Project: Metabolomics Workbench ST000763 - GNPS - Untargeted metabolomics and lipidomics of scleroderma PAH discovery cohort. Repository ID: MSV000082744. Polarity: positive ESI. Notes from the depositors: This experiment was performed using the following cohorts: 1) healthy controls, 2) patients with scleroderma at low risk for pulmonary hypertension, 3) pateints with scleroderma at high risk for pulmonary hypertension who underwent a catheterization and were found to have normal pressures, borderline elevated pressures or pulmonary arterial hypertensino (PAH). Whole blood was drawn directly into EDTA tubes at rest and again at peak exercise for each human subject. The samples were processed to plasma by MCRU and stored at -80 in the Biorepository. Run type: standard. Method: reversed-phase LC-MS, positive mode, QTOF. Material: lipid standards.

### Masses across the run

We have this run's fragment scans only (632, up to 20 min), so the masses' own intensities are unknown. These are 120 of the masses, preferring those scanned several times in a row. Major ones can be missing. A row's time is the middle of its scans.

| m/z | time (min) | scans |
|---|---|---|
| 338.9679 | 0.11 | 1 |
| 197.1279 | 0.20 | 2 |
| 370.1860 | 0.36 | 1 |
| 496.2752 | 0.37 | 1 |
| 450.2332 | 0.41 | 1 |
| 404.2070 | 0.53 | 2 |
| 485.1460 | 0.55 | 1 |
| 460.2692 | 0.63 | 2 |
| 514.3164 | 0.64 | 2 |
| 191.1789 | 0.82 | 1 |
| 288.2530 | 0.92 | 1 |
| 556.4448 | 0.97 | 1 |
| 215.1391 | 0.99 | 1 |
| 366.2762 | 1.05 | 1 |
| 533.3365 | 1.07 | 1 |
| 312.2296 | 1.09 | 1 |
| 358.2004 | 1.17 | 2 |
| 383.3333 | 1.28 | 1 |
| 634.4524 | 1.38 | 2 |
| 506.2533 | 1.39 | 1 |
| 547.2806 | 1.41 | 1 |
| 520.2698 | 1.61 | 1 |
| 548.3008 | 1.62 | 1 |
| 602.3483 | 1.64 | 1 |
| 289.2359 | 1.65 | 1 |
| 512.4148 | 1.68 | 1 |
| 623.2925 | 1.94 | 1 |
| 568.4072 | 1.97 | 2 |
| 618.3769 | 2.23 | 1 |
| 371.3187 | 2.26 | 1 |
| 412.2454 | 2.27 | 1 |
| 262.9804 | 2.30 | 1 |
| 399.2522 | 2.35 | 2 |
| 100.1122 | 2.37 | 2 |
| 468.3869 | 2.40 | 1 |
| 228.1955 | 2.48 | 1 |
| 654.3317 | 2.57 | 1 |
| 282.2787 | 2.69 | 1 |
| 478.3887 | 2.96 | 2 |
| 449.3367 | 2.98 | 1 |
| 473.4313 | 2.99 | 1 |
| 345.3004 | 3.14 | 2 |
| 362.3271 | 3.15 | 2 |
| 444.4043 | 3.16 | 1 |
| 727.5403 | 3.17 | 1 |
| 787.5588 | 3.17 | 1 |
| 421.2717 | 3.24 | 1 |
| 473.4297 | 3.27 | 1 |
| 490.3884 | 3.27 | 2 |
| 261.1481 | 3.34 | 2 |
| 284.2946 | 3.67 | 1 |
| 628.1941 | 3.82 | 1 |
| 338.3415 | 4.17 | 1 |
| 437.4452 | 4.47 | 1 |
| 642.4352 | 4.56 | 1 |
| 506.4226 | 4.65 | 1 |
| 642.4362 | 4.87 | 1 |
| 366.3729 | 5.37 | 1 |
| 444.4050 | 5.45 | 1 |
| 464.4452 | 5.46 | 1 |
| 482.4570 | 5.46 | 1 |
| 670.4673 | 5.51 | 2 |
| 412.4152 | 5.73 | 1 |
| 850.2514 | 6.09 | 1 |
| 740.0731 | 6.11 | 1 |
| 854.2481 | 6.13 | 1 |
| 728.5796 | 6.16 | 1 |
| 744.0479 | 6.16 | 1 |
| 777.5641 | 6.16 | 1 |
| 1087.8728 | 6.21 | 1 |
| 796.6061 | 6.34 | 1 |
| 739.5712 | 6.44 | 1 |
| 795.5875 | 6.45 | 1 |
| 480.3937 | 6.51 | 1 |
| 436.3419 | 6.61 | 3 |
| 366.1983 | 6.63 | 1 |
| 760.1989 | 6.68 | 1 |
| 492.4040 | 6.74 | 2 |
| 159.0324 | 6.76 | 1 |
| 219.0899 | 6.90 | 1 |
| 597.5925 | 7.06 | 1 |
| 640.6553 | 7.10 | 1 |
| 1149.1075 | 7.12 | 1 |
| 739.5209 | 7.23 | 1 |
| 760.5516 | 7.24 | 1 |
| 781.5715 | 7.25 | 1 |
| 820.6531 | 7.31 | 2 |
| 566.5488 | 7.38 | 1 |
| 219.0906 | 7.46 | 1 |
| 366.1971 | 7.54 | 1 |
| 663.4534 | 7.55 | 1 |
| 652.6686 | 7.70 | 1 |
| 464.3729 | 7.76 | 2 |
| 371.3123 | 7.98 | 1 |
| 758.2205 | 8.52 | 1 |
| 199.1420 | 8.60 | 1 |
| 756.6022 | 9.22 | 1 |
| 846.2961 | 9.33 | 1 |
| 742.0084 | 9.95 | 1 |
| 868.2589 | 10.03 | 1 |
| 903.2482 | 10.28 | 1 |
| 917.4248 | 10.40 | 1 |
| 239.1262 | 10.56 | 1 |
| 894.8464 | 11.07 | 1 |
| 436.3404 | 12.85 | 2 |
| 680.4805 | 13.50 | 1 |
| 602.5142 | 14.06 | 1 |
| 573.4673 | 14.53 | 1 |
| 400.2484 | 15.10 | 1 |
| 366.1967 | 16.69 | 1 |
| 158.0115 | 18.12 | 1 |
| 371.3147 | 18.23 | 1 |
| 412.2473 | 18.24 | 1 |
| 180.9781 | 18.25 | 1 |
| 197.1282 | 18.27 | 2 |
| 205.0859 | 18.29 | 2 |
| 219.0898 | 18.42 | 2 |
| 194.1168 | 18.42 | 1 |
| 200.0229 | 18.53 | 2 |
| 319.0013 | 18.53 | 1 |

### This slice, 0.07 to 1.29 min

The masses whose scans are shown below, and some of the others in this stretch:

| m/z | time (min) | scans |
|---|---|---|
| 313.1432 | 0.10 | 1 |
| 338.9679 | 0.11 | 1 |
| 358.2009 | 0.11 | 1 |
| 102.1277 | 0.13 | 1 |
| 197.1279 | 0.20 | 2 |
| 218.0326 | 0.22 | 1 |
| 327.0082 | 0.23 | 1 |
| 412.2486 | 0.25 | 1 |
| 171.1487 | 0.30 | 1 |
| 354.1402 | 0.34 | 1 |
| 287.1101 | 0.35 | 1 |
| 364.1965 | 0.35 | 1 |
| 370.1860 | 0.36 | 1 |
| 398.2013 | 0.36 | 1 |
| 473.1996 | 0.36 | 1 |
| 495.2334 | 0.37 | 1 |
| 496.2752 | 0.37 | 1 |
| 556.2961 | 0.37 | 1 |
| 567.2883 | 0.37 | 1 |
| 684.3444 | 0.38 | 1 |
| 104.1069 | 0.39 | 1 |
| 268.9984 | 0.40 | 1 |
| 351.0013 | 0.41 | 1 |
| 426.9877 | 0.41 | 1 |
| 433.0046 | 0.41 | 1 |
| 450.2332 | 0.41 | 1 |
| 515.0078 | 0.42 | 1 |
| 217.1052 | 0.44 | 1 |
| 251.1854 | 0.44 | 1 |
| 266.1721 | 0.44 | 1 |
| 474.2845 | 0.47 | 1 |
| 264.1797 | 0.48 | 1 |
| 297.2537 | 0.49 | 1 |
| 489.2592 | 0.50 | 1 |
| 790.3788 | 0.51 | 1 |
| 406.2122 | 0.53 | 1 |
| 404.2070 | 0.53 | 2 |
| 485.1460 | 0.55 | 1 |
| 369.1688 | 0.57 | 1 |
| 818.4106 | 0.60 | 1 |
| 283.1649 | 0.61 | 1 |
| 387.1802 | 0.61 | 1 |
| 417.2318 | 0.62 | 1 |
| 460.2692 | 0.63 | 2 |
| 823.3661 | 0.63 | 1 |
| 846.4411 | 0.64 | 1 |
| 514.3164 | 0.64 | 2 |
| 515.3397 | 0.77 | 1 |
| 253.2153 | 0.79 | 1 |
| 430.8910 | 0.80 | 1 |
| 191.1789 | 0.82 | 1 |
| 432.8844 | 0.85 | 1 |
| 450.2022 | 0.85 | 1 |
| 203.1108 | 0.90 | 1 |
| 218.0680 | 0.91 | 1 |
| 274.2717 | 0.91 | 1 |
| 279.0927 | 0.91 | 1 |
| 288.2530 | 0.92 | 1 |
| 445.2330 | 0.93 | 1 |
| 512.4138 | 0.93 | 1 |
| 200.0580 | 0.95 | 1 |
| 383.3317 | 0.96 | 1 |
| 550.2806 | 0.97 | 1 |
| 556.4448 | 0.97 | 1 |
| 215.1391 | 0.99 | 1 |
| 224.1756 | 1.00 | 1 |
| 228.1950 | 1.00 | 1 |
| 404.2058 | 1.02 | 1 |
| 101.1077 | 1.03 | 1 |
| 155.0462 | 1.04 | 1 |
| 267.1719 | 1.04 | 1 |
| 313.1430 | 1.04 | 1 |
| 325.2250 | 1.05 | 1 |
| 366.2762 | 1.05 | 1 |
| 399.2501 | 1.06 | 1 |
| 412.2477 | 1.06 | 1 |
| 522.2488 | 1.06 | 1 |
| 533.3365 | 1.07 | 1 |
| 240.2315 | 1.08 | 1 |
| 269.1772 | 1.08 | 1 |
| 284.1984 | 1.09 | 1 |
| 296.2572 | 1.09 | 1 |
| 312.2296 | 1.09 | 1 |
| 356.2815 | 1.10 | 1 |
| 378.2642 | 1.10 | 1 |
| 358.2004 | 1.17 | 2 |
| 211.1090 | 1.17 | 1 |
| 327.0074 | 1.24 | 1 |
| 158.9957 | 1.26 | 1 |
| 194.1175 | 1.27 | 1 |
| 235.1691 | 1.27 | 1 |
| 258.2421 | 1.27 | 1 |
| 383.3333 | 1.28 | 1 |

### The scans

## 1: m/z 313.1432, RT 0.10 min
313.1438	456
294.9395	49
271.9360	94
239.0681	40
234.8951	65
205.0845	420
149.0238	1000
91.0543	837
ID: [M+H]+ of C19H20O4; probably Benzyl butyl phthalate, CCCCOC(=O)c1ccccc1C(=O)OCc1ccccc1 or a near isomer. Class: Benzene and substituted derivatives.
Fragment ions: 313.1438: C19H21O4+ precursor | 205.0845: C12H13O3+ | 149.0238: C8H5O3+ | 91.0543: C7H7+
Ranked candidates for C19H20O4 [M+H]+: Benzyl butyl phthalate, CCCCOC(=O)c1ccccc1C(=O)OCc1ccccc1: 45% | other: 55%

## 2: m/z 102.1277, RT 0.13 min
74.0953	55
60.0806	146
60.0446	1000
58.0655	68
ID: Losses from the precursor: C3H6 to 60.0806. By mass alone: 74.0953 C4H12N+, 60.0806 C3H10N+, 58.0655 C3H8N+.

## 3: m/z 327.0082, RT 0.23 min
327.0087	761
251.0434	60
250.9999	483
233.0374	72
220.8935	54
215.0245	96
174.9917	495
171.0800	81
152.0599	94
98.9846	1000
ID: Ion C9H19Cl3O4P+, likely [M+H]+ of C9H18Cl3O4P; structure open.

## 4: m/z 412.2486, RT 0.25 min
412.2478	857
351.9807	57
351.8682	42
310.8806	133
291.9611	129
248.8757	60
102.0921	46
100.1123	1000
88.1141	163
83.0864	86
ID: Candidate ion formulas, none certain: C25H34NO4+ 0.10. By mass alone: 100.1123 C6H14N+, 83.0864 C6H11+.

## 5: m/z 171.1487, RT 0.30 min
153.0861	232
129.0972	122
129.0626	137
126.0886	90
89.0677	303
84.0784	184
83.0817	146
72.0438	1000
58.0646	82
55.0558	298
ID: By mass alone: 72.0438 C3H6NO+, 58.0646 C3H8N+.

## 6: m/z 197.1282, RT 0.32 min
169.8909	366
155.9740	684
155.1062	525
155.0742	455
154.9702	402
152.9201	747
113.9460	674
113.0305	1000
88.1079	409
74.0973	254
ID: By mass alone: 74.0973 C4H12N+.

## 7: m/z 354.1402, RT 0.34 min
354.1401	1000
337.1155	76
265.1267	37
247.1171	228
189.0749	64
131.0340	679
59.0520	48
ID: Losses from the precursor: NH3 to 337.1155.

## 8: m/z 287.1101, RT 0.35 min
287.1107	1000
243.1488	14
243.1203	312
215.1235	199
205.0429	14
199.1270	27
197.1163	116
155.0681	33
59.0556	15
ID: Losses from the precursor: CO2 to 243.1203, C5H8O4 to 155.0681.

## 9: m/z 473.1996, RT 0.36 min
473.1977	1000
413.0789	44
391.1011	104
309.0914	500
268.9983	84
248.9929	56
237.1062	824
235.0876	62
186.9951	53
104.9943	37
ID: Best ion formula, uncertain: C20H34NaO11+. This ion alone may not settle the call.

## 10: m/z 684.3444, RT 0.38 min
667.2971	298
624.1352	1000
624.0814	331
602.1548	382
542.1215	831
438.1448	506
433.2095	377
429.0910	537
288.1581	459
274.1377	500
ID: Ion formula C30H54NO16+; adduct and structure open. This scan alone may not settle the call.

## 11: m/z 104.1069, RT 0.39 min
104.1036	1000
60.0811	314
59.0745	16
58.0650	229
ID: Candidate ion formulas, none certain: C5H14NO+ 0.35. Losses from the precursor: C2H6O to 58.0650. By mass alone: 60.0811 C3H10N+, 58.0650 C3H8N+.

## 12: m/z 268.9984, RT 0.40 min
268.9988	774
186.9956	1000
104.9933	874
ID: Probably not a sample metabolite as such: salt cluster ion, C6H9O6Na4+.

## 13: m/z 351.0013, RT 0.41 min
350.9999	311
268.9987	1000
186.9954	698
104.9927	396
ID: Probably not a sample metabolite as such: salt cluster ion, C8H12O8Na5+.

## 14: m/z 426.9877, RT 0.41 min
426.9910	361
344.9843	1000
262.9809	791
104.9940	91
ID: Likely inorganic or metal-containing ion.

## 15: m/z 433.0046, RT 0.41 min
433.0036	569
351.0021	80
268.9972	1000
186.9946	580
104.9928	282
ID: Probably not a sample metabolite as such: salt cluster ion, C10H15O10Na6+.

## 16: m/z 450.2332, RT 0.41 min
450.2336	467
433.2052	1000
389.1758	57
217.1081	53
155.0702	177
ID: [M+NH4]+ of C20H32O10, probably 1,4,7,14,17,20-hexaoxacyclohexacosane-8,13,21,26-tetrone, O=C1CCCCC(=O)OCCOCCOC(=O)CCCCC(=O)OCCOCCO1. Class: Carboxylic acids and derivatives.
Fragment ions: 450.2336: C20H36NO10+ precursor | 433.2052: C20H33O10+ loss of NH3 | 217.1081: C10H17O5+ | 155.0702: C8H11O3+
Ranked candidates for C20H32O10 [M+NH4]+: 1,4,7,14,17,20-hexaoxacyclohexacosane-8,13,21,26-tetrone, O=C1CCCCC(=O)OCCOCCOC(=O)CCCCC(=O)OCCOCCO1: 74% | other: 26%

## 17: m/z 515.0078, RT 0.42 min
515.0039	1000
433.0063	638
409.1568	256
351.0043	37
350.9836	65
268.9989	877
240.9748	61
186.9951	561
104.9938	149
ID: Probably not a sample metabolite as such: salt cluster ion, C12H18O12Na7+.

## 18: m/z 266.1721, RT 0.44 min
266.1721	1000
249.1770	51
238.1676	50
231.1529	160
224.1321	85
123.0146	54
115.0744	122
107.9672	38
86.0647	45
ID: Ion formula C13H25NNaO3+; adduct and structure open. This ion alone may not settle the call.

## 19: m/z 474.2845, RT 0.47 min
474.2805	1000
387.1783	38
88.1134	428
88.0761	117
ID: Candidate ion formulas, none certain: C27H40NO6+ 0.44. By mass alone: 88.1134 C5H14N+, 88.0761 C4H10NO+.

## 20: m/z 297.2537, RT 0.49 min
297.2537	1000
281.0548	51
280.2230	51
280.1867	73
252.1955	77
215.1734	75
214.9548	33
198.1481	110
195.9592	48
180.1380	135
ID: Ion C17H33N2O2+, likely [M+H]+ of C17H32N2O2; structure open.

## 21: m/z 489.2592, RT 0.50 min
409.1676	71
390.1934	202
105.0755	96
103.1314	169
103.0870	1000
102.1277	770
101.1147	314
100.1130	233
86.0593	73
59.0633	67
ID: By mass alone: 103.0870 C4H11N2O+, 102.1277 C6H16N+, 100.1130 C6H14N+, 86.0593 C4H8NO+.

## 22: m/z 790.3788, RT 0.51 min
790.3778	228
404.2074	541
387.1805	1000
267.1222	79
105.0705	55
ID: Best ion formula, uncertain: C44H56NO12+. This ion alone may not settle the call.
Fragment ions: 790.3778: C44H56NO12+ precursor | 404.2074: C22H30NO6+ | 387.1805: C22H27O6+ | 267.1222: C14H19O5+ | 105.0705: C8H9+

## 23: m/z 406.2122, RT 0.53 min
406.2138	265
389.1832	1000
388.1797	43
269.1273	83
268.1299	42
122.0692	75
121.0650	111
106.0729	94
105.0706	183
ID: Best ion formula, uncertain: C22H30NO6+. The selected precursor is its M+2 isotope peak.

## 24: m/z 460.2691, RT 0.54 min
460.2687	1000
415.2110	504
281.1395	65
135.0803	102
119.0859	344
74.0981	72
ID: Best ion formula, uncertain: C26H38NO6+.
Fragment ions: 460.2687: C26H38NO6+ precursor | 415.2110: C24H31O6+ loss of C2H7N | 281.1395: C15H21O5+ | 135.0803: C9H11O+ | 119.0859: C9H11+

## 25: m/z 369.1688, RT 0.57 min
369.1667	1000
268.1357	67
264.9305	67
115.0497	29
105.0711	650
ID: Best ion formula, uncertain: C22H25O5+. This ion alone may not settle the call.
Fragment ions: 369.1667: C22H25O5+ precursor | 105.0711: C8H9+

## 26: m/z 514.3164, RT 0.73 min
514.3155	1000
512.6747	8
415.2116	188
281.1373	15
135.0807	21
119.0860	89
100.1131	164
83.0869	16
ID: Candidate ion formulas, none certain: C30H44NO6+ 0.50. Under C30H44NO6+: fragments: 415.2116 C24H31O6+, 281.1373 C15H21O5+, 135.0807 C9H11O+, 119.0860 C9H11+, 100.1131 C6H14N+, 83.0869 C6H11+.

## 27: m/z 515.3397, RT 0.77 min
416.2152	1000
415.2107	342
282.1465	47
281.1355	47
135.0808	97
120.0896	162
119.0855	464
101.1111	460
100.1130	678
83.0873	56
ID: By mass alone: 119.0855 C9H11+, 100.1130 C6H14N+.

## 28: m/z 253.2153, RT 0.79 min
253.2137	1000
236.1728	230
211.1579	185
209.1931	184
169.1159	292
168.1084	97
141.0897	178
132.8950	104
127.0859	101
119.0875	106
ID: No annotation.

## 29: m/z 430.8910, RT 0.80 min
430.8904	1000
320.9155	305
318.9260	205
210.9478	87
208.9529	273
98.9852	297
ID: Likely inorganic or metal-containing ion.

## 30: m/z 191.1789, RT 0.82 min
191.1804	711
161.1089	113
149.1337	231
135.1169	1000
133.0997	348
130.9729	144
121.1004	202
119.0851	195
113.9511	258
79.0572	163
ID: Ion formula C14H23+; adduct and structure open. This scan alone may not settle the call.
Fragment ions: 191.1804: C14H23+ precursor | 149.1337: C11H17+ loss of C3H6 | 135.1169: C10H15+ loss of C4H8 | 121.1004: C9H13+ loss of C5H10 | 119.0851: C9H11+ loss of C5H12

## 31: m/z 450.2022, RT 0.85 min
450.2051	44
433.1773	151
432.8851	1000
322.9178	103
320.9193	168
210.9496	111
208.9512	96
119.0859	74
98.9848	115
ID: Losses from the precursor: NH3 to 433.1773. By mass alone: 119.0859 C9H11+.

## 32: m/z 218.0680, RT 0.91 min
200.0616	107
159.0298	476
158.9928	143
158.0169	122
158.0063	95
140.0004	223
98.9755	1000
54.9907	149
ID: Probably not a sample metabolite as such: calcium adduct ion, CaC5H17NO4Na+.

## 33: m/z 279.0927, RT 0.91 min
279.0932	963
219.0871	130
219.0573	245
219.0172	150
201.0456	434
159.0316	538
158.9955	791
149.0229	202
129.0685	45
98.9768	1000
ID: Ion formula C18H16OP+; adduct and structure open. Much of the strong signal is not assigned to this ion.

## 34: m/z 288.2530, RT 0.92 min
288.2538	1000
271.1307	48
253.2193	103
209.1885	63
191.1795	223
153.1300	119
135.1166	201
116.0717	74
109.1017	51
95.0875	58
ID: Best ion formula, uncertain: C16H34NO3+. This scan alone may not settle the call.
Fragment ions: 288.2538: C16H34NO3+ precursor | 191.1795: C14H23+ | 135.1166: C10H15+ | 109.1017: C8H13+

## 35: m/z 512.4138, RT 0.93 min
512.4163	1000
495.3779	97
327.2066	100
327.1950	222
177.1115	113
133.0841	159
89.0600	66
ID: Best ion formula, uncertain: C26H58NO8+. This scan alone may not settle the call.

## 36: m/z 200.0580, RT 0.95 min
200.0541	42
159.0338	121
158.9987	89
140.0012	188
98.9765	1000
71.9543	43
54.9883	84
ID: Probably not a sample metabolite as such: calcium adduct ion, CaC7H14NO3+.

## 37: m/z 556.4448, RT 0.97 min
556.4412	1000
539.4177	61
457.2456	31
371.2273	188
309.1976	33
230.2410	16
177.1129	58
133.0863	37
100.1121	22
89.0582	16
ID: Tentatively Octaethylene glycol monododecyl ether, CCCCCCCCCCCCOCCOCCOCCOCCOCCOCCOCCOCCO or a related isomer (C28H58O9, [M+NH4]+). Class: Organooxygen compounds.
Fragment ions: 556.4412: C28H62NO9+ precursor | 539.4177: C28H59O9+ loss of NH3 | 371.2273: C16H35O9+ | 177.1129: C8H17O4+ | 133.0863: C6H13O3+
Ranked candidates for C28H58O9 [M+NH4]+: Octaethylene glycol monododecyl ether, CCCCCCCCCCCCOCCOCCOCCOCCOCCOCCOCCOCCO: 46% | other: 54%

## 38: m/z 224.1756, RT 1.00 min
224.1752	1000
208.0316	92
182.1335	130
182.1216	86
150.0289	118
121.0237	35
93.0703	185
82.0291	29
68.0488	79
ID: By mass alone: 93.0703 C7H9+, 82.0291 C4H4NO+.

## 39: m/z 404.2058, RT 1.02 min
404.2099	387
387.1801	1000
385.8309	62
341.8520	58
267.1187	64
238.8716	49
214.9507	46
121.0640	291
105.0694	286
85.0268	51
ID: Best ion formula, uncertain: C22H30NO6+. This ion alone may not settle the call.
Fragment ions: 404.2099: C22H30NO6+ precursor | 387.1801: C22H27O6+ loss of NH3 | 121.0640: C8H9O+ | 105.0694: C8H9+

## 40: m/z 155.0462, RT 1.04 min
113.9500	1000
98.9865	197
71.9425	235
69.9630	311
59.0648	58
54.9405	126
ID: Likely inorganic or metal-containing ion.

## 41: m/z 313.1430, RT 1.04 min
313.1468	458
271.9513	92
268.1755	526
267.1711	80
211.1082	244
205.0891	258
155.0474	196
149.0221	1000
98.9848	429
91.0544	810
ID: Ion formula C19H21O4+; adduct and structure open. This scan alone may not settle the call.

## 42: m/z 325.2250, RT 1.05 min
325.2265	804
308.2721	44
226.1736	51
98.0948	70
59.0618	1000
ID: Ion formula C14H34N2O4P+; adduct and structure open. This ion alone may not settle the call.

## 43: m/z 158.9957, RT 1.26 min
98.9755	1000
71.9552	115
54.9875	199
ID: Likely inorganic or metal-containing ion.

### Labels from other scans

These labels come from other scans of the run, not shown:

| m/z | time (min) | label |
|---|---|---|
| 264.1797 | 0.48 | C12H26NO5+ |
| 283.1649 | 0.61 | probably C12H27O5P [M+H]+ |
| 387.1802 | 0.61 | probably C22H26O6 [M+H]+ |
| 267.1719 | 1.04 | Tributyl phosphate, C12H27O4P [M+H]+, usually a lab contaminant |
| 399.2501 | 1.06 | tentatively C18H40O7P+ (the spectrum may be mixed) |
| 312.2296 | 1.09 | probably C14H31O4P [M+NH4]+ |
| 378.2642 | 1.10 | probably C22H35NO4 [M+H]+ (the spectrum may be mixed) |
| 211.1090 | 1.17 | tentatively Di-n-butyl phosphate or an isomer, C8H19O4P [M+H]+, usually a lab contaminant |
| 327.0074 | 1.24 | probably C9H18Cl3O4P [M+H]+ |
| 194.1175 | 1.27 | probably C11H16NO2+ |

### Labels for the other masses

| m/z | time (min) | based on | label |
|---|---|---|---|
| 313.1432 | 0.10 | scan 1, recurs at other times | likely Benzyl butyl phthalate or an isomer, C19H20O4 [M+H]+, usually a lab contaminant (perhaps background, or a peak's tail) |
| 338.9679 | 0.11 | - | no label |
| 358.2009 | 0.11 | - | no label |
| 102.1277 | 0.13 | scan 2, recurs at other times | no label (perhaps background, or a peak's tail) |
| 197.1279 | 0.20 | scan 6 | no label |
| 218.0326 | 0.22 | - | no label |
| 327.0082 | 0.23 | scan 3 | probably C9H18Cl3O4P [M+H]+ |
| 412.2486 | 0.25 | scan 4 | no label |
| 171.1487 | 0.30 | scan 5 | no label |
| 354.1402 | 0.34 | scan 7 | no label |
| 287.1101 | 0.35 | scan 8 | no label |
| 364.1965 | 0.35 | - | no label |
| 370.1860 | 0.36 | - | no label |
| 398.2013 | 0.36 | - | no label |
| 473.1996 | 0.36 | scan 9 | tentatively C20H34NaO11+ |
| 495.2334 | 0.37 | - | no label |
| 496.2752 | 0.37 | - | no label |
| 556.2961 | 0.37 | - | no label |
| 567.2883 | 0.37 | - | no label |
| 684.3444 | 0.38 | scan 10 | probably C30H54NO16+ |
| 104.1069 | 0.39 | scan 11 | no label |
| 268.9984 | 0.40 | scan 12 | probably a salt cluster ion |
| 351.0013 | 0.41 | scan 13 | probably a salt cluster ion |
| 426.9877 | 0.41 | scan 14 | probably an inorganic or metal-containing ion |
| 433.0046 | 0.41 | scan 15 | probably a salt cluster ion |
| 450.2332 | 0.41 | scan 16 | likely 1,4,7,14,17,20-hexaoxacyclohexacosane-8,13,21,26-tetrone, C20H32O10 [M+NH4]+, usually a lab contaminant |
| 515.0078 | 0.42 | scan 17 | probably a salt cluster ion |
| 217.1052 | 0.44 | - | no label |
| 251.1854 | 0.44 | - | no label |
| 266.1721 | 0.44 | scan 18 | probably C13H25NNaO3+ |
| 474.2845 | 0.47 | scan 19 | no label |
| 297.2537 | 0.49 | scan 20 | probably C17H32N2O2 [M+H]+ |
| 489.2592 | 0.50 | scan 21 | no label |
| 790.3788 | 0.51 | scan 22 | tentatively C44H56NO12+ |
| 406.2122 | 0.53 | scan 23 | perhaps an isotope peak of C22H30NO6+ |
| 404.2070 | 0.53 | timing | probably [M+NH4]+ of the molecule that gives 387.1802 (C22H26O6) |
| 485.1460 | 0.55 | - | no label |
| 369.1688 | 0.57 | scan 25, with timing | probably [M+H-H2O]+ of the molecule that gives 387.1802 (C22H26O6) |
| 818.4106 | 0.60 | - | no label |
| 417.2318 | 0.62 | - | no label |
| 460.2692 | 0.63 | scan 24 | tentatively C26H38NO6+ |
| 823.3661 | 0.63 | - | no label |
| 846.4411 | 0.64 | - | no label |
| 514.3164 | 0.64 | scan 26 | no label |
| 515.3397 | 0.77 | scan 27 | no label |
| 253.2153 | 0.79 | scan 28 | no label |
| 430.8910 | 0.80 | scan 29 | probably an inorganic or metal-containing ion |
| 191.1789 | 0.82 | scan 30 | probably C14H23+ |
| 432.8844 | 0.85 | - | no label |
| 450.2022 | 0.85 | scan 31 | no label |
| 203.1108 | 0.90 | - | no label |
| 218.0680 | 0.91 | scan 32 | probably a calcium adduct ion |
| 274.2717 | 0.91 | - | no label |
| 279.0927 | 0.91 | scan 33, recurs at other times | probably C18H16OP+ (the spectrum may be mixed) (perhaps background, or a peak's tail) |
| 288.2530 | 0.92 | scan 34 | tentatively C16H34NO3+ |
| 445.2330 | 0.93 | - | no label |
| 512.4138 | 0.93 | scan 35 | tentatively C26H58NO8+ |
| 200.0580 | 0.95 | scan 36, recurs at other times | probably a calcium adduct ion (perhaps background, or a peak's tail) |
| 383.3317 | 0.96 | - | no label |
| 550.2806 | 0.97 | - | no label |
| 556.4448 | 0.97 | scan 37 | tentatively Octaethylene glycol monododecyl ether or an isomer, C28H58O9 [M+NH4]+, usually a lab contaminant |
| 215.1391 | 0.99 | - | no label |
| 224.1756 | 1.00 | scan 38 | no label |
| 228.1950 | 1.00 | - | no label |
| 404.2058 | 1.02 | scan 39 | tentatively C22H30NO6+ |
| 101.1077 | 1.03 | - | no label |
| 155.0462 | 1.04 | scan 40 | probably an inorganic or metal-containing ion |
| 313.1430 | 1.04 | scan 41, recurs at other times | probably C19H21O4+ (perhaps background, or a peak's tail) |
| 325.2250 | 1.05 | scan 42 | probably C14H34N2O4P+ |
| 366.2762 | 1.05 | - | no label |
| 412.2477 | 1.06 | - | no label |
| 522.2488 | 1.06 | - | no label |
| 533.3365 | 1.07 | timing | probably [2M+H]+ of the molecule that gives 267.1719 (Tributyl phosphate), usually a lab contaminant |
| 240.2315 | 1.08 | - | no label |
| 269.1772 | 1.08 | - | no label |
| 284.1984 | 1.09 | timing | probably [M+NH4]+ of the molecule that gives 267.1719 (Tributyl phosphate), usually a lab contaminant |
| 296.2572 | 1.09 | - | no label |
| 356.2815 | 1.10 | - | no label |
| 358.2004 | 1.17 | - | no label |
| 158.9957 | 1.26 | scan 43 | probably an inorganic or metal-containing ion |
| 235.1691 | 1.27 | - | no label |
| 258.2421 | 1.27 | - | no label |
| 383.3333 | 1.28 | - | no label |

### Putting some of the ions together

- At 0.61 min, 3 masses probably come from one molecule, C22H26O6: 387.1802 [M+H]+, 404.2070 [M+NH4]+ and 369.1688 [M+H-H2O]+.
- At 1.04 min, 3 masses probably come from one molecule, Tributyl phosphate (C12H27O4P), usually a lab contaminant: 267.1719 [M+H]+, 284.1984 [M+NH4]+ and 533.3365 [2M+H]+.